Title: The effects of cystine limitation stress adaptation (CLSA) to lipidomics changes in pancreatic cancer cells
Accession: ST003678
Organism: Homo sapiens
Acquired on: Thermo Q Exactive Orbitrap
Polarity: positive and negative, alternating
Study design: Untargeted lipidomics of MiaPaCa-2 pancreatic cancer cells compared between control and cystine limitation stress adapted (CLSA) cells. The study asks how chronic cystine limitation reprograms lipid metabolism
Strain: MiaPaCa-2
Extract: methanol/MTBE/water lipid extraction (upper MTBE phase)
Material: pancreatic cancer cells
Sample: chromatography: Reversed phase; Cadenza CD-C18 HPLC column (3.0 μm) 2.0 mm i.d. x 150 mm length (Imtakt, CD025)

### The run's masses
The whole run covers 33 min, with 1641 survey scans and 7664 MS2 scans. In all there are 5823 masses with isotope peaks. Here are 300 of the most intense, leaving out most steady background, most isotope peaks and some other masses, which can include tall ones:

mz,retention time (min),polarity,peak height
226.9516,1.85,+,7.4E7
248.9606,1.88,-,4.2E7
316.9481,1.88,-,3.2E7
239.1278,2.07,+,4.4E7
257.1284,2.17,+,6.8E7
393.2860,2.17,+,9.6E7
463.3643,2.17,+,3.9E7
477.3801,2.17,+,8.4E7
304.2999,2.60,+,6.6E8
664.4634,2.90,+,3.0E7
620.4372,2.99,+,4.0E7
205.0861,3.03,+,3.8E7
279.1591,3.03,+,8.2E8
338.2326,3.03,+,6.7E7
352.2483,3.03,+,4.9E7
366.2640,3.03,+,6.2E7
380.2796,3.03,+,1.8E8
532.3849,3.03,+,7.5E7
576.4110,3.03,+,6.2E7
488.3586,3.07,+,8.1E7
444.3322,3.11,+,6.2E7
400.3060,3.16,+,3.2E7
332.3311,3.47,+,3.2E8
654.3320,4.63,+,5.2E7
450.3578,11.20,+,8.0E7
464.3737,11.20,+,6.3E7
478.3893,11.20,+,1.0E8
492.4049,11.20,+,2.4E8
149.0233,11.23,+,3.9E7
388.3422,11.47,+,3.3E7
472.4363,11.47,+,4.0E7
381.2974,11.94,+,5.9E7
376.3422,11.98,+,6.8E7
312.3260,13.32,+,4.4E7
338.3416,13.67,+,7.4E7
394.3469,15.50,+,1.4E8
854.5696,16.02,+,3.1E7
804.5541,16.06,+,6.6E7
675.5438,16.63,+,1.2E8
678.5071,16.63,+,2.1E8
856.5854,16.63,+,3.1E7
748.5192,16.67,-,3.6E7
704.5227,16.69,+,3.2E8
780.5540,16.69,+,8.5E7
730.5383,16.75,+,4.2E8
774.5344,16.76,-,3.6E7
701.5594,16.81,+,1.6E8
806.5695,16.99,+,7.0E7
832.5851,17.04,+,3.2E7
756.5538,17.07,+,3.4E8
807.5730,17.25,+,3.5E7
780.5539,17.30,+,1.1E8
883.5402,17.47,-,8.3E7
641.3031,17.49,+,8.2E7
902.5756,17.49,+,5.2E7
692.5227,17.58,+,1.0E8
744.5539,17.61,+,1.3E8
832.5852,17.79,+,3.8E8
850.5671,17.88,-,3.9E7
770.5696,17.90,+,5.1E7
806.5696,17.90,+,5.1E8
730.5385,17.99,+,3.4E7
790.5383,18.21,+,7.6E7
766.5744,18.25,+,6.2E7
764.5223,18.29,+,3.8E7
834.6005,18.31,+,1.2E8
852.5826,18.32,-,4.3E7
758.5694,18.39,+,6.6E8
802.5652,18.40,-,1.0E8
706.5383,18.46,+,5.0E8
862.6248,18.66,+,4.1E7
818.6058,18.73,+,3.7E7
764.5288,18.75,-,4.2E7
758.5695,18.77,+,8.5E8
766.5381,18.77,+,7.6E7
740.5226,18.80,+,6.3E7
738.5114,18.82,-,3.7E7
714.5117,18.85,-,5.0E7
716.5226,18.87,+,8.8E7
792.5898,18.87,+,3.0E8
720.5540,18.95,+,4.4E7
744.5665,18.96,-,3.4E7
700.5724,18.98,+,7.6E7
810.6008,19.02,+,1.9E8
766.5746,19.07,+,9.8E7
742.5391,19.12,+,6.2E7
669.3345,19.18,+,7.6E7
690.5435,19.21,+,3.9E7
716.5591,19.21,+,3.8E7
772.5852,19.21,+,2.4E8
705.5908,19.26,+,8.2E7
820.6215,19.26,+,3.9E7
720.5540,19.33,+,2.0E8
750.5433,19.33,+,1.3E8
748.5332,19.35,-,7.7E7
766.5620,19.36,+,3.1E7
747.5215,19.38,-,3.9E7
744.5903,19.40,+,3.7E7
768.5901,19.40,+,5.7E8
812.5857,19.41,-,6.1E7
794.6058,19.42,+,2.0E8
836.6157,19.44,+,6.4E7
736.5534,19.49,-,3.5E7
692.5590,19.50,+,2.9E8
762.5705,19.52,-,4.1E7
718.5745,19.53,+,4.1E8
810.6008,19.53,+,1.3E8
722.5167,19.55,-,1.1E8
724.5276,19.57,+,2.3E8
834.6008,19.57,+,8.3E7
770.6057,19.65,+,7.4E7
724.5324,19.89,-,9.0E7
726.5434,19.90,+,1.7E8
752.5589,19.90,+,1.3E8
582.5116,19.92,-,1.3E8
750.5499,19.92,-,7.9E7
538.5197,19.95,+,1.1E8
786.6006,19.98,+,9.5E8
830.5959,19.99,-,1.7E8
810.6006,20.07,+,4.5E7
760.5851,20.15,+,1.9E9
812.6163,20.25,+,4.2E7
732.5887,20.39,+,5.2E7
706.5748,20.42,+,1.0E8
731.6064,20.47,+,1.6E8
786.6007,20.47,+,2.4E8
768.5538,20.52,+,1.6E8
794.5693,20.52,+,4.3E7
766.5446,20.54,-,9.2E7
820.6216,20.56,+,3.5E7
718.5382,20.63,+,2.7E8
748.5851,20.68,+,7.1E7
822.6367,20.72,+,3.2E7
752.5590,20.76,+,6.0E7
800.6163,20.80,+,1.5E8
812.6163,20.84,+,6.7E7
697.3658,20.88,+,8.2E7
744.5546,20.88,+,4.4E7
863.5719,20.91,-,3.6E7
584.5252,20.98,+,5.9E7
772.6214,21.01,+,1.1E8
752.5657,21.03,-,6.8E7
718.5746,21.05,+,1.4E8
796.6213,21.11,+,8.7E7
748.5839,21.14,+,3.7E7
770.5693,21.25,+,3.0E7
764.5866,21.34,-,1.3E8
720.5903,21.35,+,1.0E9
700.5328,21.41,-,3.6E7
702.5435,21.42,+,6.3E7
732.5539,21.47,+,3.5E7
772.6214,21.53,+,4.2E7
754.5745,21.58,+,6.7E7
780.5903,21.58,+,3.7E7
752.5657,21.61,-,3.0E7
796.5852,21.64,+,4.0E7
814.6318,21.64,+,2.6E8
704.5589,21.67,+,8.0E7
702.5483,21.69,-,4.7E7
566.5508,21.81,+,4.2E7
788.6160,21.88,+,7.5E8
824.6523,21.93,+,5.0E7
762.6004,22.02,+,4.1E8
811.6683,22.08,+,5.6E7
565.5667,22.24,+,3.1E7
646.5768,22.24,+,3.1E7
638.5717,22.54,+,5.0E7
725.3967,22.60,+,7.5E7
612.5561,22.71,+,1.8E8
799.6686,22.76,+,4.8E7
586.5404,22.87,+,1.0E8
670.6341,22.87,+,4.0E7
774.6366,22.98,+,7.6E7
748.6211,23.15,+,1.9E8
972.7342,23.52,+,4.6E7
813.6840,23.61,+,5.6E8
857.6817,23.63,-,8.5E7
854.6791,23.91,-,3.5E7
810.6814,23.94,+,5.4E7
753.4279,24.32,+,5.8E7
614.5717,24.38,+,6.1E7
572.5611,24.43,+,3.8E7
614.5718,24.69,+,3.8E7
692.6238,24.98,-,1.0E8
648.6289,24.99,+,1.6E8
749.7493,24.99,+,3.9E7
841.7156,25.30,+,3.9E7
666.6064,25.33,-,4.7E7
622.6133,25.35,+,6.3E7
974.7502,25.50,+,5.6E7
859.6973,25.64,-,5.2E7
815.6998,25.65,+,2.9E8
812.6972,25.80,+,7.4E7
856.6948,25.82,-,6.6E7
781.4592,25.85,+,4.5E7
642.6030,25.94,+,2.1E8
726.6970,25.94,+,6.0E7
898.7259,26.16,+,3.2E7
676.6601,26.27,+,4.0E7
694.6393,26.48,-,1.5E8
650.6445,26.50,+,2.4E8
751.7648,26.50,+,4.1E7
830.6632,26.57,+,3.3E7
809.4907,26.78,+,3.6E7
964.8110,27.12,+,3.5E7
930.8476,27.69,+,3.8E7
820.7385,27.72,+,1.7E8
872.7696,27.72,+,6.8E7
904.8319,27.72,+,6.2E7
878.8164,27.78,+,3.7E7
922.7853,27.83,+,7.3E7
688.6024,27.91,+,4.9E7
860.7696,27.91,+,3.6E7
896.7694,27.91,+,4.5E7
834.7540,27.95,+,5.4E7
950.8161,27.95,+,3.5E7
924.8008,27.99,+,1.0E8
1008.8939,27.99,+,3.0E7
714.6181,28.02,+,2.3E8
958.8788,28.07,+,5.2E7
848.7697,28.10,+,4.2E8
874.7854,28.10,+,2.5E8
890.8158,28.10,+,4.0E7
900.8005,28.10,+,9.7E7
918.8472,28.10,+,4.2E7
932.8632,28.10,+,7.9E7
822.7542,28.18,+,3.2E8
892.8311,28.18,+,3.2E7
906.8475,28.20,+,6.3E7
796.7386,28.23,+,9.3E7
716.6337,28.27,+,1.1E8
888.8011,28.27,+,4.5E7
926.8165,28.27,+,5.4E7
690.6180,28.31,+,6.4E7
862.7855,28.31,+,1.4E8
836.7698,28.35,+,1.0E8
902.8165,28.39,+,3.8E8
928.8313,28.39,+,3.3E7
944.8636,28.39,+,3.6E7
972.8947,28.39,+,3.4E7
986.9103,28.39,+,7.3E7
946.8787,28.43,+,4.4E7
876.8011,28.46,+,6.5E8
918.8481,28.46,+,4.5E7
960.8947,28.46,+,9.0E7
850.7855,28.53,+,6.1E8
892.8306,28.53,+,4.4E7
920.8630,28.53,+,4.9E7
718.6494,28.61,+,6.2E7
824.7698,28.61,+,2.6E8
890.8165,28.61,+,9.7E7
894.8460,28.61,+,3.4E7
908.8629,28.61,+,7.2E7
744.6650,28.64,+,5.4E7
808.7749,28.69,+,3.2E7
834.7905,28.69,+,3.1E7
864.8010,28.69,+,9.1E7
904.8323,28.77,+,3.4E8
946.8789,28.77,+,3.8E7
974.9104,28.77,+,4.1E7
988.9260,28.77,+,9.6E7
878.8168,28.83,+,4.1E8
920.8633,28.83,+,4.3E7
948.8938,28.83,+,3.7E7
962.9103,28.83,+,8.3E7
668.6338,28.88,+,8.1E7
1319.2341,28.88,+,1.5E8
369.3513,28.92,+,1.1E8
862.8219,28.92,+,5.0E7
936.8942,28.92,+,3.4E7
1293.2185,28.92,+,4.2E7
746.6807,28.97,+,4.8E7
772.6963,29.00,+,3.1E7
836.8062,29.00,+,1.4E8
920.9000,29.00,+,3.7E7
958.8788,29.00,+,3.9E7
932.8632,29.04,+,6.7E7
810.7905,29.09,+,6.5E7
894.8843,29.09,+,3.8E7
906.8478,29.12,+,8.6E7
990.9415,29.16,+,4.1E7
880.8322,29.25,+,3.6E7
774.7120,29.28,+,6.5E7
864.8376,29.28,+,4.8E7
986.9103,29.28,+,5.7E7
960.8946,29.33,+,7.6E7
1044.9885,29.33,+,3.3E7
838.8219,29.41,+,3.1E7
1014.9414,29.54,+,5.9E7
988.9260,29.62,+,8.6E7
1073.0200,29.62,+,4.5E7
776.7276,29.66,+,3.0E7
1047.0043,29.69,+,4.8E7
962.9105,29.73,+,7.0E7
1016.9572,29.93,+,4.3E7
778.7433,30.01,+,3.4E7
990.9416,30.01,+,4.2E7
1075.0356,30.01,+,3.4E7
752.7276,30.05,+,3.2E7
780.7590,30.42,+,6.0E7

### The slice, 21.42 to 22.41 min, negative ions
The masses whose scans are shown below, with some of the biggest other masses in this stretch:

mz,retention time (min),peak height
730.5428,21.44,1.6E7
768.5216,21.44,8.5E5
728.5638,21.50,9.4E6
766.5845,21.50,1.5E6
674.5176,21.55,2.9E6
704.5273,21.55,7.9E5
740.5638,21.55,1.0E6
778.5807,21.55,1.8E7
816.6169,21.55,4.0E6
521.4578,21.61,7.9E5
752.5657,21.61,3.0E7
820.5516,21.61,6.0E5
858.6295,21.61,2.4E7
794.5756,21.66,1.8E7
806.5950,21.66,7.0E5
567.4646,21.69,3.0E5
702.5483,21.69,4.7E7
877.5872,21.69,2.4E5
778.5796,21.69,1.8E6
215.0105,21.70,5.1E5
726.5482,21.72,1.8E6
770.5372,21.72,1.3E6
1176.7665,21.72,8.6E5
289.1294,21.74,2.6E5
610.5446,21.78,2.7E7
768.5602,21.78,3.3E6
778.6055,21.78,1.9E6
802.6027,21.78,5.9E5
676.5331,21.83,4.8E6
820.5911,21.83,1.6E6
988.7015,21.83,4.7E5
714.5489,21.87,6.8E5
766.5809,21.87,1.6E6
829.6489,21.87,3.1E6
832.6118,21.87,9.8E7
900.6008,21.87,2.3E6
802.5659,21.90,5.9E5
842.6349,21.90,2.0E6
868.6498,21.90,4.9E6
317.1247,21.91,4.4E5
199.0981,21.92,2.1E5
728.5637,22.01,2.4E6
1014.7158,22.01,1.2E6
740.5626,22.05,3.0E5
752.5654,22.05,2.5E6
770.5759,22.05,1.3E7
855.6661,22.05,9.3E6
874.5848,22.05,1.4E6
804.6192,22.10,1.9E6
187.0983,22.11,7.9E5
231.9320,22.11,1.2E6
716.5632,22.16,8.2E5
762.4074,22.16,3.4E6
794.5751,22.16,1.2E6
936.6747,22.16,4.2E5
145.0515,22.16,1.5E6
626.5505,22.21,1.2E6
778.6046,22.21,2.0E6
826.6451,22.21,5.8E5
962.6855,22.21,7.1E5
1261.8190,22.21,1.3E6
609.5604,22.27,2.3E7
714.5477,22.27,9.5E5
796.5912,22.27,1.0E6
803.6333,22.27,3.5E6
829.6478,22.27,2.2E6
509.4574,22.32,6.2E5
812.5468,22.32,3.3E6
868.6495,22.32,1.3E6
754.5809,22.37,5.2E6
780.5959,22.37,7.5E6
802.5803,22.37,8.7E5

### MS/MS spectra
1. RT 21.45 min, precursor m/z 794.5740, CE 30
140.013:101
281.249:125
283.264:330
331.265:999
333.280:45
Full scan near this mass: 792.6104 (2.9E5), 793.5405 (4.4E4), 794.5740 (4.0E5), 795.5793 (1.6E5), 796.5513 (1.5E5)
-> Level 3: PE 18:0_22:4 | C45H82NO8P | [M-H]-.
Peaks:
- m/z 333.280 C22H37O2-
- m/z 331.265 C22H35O2-
- m/z 283.264 C18H35O2-
- m/z 281.249 C18H33O2-
- m/z 140.013 C2H7NO4P-

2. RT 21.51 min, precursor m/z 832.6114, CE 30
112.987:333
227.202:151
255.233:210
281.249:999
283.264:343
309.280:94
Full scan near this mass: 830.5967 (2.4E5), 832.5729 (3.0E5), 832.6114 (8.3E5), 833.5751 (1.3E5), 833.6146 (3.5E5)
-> Ion C45H87NO10P-, likely [M+HCOO]- of C44H86NO8P; structure open.
Peaks:
- m/z 309.280 C20H37O2-
- m/z 283.264 C18H35O2-
- m/z 281.249 C18H33O2-
- m/z 255.233 C16H31O2-
- m/z 227.202 C14H27O2-

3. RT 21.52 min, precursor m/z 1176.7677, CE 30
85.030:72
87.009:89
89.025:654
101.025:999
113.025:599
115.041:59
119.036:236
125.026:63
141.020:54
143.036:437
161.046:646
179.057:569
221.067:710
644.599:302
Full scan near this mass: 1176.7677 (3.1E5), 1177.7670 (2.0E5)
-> Ion C61H110NO20-, likely [M+HCOO]- of C60H109NO18; structure open.
Peaks:
- m/z 221.067 C8H13O7-
- m/z 179.057 C6H11O6-
- m/z 161.046 C6H9O5-
- m/z 143.036 C6H7O4-
- m/z 119.036 C4H7O4-
- m/z 115.041 C5H7O3-
- m/z 113.025 C5H5O3-
- m/z 101.025 C4H5O3-
- m/z 89.025 C3H5O3-
- m/z 87.009 C3H3O3-
- m/z 85.030 C4H5O2-

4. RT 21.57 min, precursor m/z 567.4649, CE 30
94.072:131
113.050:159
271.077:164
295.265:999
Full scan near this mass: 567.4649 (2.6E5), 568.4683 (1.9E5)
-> Ion formula probably C34H63O6-. This ion alone may not settle the call.
Peaks:
- m/z 295.265 C19H35O2-

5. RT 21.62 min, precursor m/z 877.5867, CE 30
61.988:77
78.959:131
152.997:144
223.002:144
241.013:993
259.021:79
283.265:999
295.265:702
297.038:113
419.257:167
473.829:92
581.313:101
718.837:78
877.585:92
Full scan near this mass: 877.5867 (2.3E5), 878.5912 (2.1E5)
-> Ion C46H86O13P-, likely [M-H]- of C46H87O13P; structure open.
Peaks:
- m/z 877.585 C46H86O13P- precursor
- m/z 419.257 C21H40O6P-
- m/z 297.038 C9H14O9P-
- m/z 295.265 C19H35O2-
- m/z 283.265 C18H35O2-
- m/z 241.013 C6H10O8P-
- m/z 223.002 C6H8O7P-
- m/z 152.997 C3H6O5P-
- m/z 78.959 O3P-

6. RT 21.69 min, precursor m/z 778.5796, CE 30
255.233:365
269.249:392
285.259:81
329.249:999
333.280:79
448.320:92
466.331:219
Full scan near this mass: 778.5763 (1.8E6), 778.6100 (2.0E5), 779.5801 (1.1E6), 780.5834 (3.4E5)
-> Ion C45H81NO7P-, likely [M-H]- of C45H82NO7P; structure open.
Peaks:
- m/z 466.331 C23H49NO6P-
- m/z 448.320 C23H47NO5P-
- m/z 333.280 C22H37O2-
- m/z 329.249 C22H33O2-
- m/z 285.259 C21H33-
- m/z 269.249 C17H33O2-
- m/z 255.233 C16H31O2-

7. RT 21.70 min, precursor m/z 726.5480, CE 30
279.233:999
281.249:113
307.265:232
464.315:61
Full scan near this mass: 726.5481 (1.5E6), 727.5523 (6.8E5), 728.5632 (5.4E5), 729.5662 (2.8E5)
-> Ion C41H77NO7P-, likely [M-H]- of C41H78NO7P; structure open.
Peaks:
- m/z 464.315 C23H47NO6P-
- m/z 307.265 C20H35O2-
- m/z 281.249 C18H33O2-
- m/z 279.233 C18H31O2-

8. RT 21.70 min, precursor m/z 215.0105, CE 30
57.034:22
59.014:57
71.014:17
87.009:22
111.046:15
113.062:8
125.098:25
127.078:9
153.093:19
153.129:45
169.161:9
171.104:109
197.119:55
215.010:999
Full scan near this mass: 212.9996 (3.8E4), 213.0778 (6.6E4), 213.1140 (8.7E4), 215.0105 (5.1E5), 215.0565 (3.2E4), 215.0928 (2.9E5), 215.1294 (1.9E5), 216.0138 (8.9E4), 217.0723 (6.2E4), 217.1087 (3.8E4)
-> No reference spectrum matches. No confident formula. Low-mass fragments fit 87.009 C3H3O3-, 71.014 C3H3O2-, 59.014 C2H3O2-, 57.034 C3H5O-. The spectrum may be mixed.

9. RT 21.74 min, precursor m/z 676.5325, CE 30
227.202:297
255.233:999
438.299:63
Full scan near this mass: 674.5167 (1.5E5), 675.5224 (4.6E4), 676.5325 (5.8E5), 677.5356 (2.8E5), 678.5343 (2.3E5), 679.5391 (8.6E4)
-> Ion C37H75NO7P-, likely [M-H]- of C37H76NO7P; structure open.
Peaks:
- m/z 438.299 C21H45NO6P-
- m/z 255.233 C16H31O2-
- m/z 227.202 C14H27O2-

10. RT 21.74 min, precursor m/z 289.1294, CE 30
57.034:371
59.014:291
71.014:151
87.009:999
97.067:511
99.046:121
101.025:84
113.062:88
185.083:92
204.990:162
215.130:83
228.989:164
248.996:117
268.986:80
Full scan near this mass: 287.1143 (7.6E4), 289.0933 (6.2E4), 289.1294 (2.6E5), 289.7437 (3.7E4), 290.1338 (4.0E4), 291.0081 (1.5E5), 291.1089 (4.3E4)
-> Ion formula probably C13H21O7-.
Peaks:
- m/z 215.130 C11H19O4-
- m/z 185.083 C9H13O4-
- m/z 113.062 C6H9O2-
- m/z 101.025 C4H5O3-
- m/z 99.046 C5H7O2-
- m/z 97.067 C6H9O-
- m/z 87.009 C3H3O3-
- m/z 71.014 C3H3O2-
- m/z 59.014 C2H3O2-
- m/z 57.034 C3H5O-

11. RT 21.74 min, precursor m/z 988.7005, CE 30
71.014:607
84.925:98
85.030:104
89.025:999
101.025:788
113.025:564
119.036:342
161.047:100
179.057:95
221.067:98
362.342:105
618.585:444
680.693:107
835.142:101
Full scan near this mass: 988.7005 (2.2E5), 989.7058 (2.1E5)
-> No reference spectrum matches. No confident formula. Low-mass fragments fit 89.025 C3H5O3-, 85.030 C4H5O2-, 71.014 C3H3O2-.

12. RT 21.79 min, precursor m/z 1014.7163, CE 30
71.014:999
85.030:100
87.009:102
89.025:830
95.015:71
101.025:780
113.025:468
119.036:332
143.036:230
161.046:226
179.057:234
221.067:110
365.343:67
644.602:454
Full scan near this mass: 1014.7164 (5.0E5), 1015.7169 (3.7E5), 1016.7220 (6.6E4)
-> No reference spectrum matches. No confident formula. Low-mass fragments fit 95.015 C5H3O2-, 89.025 C3H5O3-, 87.009 C3H3O3-, 85.030 C4H5O2-, 71.014 C3H3O2-.

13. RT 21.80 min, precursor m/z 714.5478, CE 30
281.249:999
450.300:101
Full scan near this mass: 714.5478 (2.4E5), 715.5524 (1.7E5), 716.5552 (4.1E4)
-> Ion C40H77NO7P-, likely [M-H]- of C40H78NO7P; structure open. A better scan would help confirm this.
Peaks:
- m/z 450.300 C22H45NO6P-
- m/z 281.249 C18H33O2-

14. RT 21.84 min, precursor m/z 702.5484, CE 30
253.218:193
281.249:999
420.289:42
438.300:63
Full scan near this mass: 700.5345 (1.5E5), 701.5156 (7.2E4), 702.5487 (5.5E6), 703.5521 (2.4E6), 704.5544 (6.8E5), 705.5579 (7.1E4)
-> Ion C39H77NO7P-, likely [M-H]- of C39H78NO7P; structure open.
Peaks:
- m/z 438.300 C21H45NO6P-
- m/z 420.289 C21H43NO5P-
- m/z 281.249 C18H33O2-
- m/z 253.218 C16H29O2-

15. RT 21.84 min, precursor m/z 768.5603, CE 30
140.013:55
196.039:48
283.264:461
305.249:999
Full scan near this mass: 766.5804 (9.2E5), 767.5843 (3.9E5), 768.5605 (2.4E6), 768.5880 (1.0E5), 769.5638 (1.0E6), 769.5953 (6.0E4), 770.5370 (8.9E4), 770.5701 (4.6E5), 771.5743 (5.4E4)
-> Ion C43H79NO8P-, likely [M-H]- of C43H80NO8P; structure open.
Peaks:
- m/z 305.249 C20H33O2-
- m/z 283.264 C18H35O2-
- m/z 196.039 C5H11NO5P-
- m/z 140.013 C2H7NO4P-

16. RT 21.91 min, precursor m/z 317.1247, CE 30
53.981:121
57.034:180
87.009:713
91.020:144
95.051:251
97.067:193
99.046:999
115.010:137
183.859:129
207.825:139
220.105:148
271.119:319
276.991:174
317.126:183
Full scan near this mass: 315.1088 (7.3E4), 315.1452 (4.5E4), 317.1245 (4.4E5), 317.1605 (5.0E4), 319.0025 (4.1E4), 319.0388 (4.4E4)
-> Ion formula probably C14H21O8-.

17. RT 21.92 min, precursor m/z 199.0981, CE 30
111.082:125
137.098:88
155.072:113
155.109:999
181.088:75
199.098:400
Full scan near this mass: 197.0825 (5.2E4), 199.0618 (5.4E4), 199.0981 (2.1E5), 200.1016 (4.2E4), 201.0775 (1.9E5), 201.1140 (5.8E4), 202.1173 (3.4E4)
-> Ion C10H15O4-, likely [M-H]- of C10H16O4; structure open.
Peaks:
- m/z 199.098 C10H15O4- precursor
- m/z 181.088 C10H13O3-
- m/z 155.109 C9H15O2-
- m/z 155.072 C8H11O3-
- m/z 137.098 C9H13O-
- m/z 111.082 C7H11O-
Ranked candidates for C10H16O4 [M-H]-:
- 2,7-dimethyloct-4-enedioic acid, CC(CC=CCC(C)C(=O)O)C(=O)O: 5%
- 2,6R-Dimethyl-2E-octen-1,8-dioic acid, CC(=CCCC(C)CC(=O)O)C(=O)O: 5%
- none of these: 90%

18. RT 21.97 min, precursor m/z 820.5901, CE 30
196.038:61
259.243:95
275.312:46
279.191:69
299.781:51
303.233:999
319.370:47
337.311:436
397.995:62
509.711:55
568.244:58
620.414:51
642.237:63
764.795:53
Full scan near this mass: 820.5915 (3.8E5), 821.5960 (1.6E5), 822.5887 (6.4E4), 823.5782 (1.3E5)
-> PE 20:4_22:1, C47H84NO8P, [M-H]-; phosphatidylethanolamine by its class-specific fragments.
Peaks:
- m/z 337.311 C22H41O2-
- m/z 303.233 C20H31O2-
- m/z 259.243 C19H31-
- m/z 196.038 C5H11NO5P-

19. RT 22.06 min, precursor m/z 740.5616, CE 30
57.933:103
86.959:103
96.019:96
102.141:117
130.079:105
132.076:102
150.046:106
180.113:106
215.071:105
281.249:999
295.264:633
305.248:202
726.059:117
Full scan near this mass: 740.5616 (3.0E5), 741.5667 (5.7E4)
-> Ion formula probably C42H79NO7P-.
Peaks:
- m/z 305.248 C20H33O2-
- m/z 295.264 C19H35O2-
- m/z 281.249 C18H33O2-
- m/z 215.071 C13H11O3-

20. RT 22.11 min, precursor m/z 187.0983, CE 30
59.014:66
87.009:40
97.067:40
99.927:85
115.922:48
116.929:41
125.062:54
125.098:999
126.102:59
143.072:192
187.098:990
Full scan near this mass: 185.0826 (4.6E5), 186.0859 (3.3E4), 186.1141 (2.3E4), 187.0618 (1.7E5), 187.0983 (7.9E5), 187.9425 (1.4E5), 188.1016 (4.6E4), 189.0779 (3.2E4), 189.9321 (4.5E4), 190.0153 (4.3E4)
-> Ion formula probably C9H15O4-. The call may need more than this one scan.
Peaks:
- m/z 187.098 C9H15O4- precursor
- m/z 143.072 C7H11O3-
- m/z 125.098 C8H13O-
- m/z 125.062 C7H9O2-
- m/z 97.067 C6H9O-
- m/z 87.009 C3H3O3-
- m/z 59.014 C2H3O2-

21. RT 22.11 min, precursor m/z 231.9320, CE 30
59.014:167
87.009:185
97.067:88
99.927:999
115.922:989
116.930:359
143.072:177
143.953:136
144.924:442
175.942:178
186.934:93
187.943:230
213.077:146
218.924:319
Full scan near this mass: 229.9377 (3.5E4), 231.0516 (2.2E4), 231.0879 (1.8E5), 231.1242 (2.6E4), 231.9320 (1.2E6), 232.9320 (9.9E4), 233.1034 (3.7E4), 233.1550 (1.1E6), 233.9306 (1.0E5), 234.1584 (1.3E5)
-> Reads as inorganic or metal-containing ion.

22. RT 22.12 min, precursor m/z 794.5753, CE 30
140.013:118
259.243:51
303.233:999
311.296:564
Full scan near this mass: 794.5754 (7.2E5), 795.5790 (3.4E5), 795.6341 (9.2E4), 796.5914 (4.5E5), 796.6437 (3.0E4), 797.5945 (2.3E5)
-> The fragments point to phosphatidylethanolamine: PE 20:0_20:4, C45H82NO8P, [M-H]-.
Peaks:
- m/z 311.296 C20H39O2-
- m/z 303.233 C20H31O2-
- m/z 259.243 C19H31-
- m/z 140.013 C2H7NO4P-

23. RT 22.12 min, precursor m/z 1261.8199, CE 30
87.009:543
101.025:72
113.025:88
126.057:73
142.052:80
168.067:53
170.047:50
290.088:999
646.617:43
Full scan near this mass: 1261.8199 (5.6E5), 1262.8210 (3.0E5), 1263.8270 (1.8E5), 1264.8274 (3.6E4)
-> Ion C65H117N2O21-, likely [M-H]- of C65H118N2O21; structure open.
Peaks:
- m/z 290.088 C11H16NO8-
- m/z 170.047 C7H8NO4-
- m/z 168.067 C8H10NO3-
- m/z 142.052 C6H8NO3-
- m/z 126.057 C6H8NO2-
- m/z 113.025 C5H5O3-
- m/z 101.025 C4H5O3-
- m/z 87.009 C3H3O3-
Ranked candidates for C65H118N2O21 [M-H]-:
- GM3 d18:1/24:1, CCCCCCCCC=CCCCCCCCCCCCCCC(=O)NC(COC1OC(CO)C(OC2OC(CO)C(O)C(OC3(C(=O)O)CC(O)C(NC(C)=O)C(C(O)C(O)CO)O3)C2O)C(O)C1O)C(O)C=CCCCCCCCCCCCCC: 18%
- GM3 d20:1/22:1, CCCCCCCCC=CCCCCCCCCCCCC(=O)NC(COC1OC(CO)C(OC2OC(CO)C(O)C(OC3(C(=O)O)CC(O)C(NC(C)=O)C(C(O)C(O)CO)O3)C2O)C(O)C1O)C(O)C=CCCCCCCCCCCCCCCC: 12%
- CCCCCCC=CCCCCCCCCCC(=O)NC(COC1OC(CO)C(OC2OC(CO)C(O)C(OC3(C(=O)O)CC(O)C(NC(C)=O)C(C(O)C(O)CO)O3)C2O)C(O)C1O)C(O)C=CCCCCCCCCCCCCCCCCCCC: 4%
- none of these: 66%

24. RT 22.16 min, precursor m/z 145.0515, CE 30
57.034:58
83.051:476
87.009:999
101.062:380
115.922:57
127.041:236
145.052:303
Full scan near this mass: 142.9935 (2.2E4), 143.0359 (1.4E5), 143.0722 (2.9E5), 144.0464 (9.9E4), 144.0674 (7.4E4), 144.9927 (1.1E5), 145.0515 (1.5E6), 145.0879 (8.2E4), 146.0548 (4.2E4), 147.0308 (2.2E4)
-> Ion formula probably C6H9O4-.
Peaks:
- m/z 145.052 C6H9O4- precursor
- m/z 127.041 C6H7O3-
- m/z 101.062 C5H9O2-
- m/z 87.009 C3H3O3-
- m/z 83.051 C5H7O-
- m/z 57.034 C3H5O-

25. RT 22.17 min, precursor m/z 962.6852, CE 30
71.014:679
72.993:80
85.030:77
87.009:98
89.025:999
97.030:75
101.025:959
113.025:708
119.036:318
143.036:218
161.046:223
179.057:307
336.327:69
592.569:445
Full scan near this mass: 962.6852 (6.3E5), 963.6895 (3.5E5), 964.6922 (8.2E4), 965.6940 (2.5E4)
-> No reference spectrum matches. No confident formula. Low-mass fragments fit 89.025 C3H5O3-, 87.009 C3H3O3-, 85.030 C4H5O2-, 72.993 C2HO3-, 71.014 C3H3O2-.

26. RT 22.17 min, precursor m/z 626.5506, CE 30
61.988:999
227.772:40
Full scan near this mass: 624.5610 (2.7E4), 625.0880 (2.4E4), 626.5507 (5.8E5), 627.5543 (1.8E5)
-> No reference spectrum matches. Ranked ion formulas (unconfirmed): C41H72NO3- 0.45.

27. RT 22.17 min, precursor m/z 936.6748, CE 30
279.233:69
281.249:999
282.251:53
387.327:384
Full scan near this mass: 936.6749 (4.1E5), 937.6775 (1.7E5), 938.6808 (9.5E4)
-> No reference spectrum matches. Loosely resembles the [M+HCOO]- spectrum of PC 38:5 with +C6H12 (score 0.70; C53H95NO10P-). No confident formula.

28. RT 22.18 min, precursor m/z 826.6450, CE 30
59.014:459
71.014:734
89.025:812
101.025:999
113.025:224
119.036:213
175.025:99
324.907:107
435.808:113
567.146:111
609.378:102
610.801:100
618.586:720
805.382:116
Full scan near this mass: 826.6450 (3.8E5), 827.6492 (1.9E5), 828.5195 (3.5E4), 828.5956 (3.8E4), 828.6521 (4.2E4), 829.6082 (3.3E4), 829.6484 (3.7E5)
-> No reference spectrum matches. No confident formula. Low-mass fragments fit 89.025 C3H5O3-, 71.014 C3H3O2-, 59.014 C2H3O2-.

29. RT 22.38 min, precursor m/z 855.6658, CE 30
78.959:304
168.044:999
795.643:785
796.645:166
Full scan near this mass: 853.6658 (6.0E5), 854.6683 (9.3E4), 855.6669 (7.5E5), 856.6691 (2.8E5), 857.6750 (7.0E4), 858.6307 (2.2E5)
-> Lipid SM 42:3;O2 (C47H91N2O6P, [M+HCOO]-); chains and positions are not fixed.
Peaks:
- m/z 795.643 C46H88N2O6P-
- m/z 168.044 C4H11NO4P-
- m/z 78.959 O3P-

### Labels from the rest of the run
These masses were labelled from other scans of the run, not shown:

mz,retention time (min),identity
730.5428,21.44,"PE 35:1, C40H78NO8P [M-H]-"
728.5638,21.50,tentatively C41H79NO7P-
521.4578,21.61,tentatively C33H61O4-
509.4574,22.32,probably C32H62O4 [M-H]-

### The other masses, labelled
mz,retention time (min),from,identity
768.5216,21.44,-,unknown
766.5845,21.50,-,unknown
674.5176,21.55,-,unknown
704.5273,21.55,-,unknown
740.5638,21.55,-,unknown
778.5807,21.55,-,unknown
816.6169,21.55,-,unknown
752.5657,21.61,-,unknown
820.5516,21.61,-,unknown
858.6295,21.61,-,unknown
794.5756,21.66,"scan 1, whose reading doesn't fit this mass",unknown
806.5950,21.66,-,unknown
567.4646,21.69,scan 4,tentatively C34H63O6-
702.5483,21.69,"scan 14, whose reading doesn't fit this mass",unknown
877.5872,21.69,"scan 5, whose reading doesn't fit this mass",unknown
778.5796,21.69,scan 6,probably C45H82NO7P [M-H]-
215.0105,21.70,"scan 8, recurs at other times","unknown (perhaps background, or a peak's tail)"
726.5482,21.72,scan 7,probably C41H78NO7P [M-H]-
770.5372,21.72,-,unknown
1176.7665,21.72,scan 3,probably C60H109NO18 [M+HCOO]-
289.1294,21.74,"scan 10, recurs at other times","tentatively C13H21O7- (perhaps background, or a peak's tail)"
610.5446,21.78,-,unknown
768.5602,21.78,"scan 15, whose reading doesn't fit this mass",unknown
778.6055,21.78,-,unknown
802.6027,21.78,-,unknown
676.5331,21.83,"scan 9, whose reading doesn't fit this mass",unknown
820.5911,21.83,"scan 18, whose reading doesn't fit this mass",unknown
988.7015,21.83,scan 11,unknown
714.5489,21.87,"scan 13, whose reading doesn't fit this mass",unknown
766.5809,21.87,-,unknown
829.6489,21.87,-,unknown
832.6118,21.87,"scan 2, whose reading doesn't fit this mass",unknown
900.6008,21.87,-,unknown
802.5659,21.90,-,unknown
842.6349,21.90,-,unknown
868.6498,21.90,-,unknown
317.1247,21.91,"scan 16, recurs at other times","tentatively C14H21O8- (perhaps background, or a peak's tail)"
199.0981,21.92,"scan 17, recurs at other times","probably C10H16O4 [M-H]- (perhaps background, or a peak's tail)"
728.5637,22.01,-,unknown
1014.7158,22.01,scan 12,unknown
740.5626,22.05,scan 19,tentatively C42H79NO7P-
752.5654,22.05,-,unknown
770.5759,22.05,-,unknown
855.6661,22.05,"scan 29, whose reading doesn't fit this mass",unknown
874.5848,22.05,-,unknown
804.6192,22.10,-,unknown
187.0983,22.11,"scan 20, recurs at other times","tentatively C9H15O4- (perhaps background, or a peak's tail)"
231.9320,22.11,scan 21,probably an inorganic or metal-containing ion
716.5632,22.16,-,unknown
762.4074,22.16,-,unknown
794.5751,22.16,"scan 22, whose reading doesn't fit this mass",unknown
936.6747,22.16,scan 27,unknown
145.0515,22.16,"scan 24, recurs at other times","tentatively C6H9O4- (perhaps background, or a peak's tail)"
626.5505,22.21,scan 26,unknown
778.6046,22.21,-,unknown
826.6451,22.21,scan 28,unknown
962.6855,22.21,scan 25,unknown
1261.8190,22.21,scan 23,probably C65H118N2O21 [M-H]-
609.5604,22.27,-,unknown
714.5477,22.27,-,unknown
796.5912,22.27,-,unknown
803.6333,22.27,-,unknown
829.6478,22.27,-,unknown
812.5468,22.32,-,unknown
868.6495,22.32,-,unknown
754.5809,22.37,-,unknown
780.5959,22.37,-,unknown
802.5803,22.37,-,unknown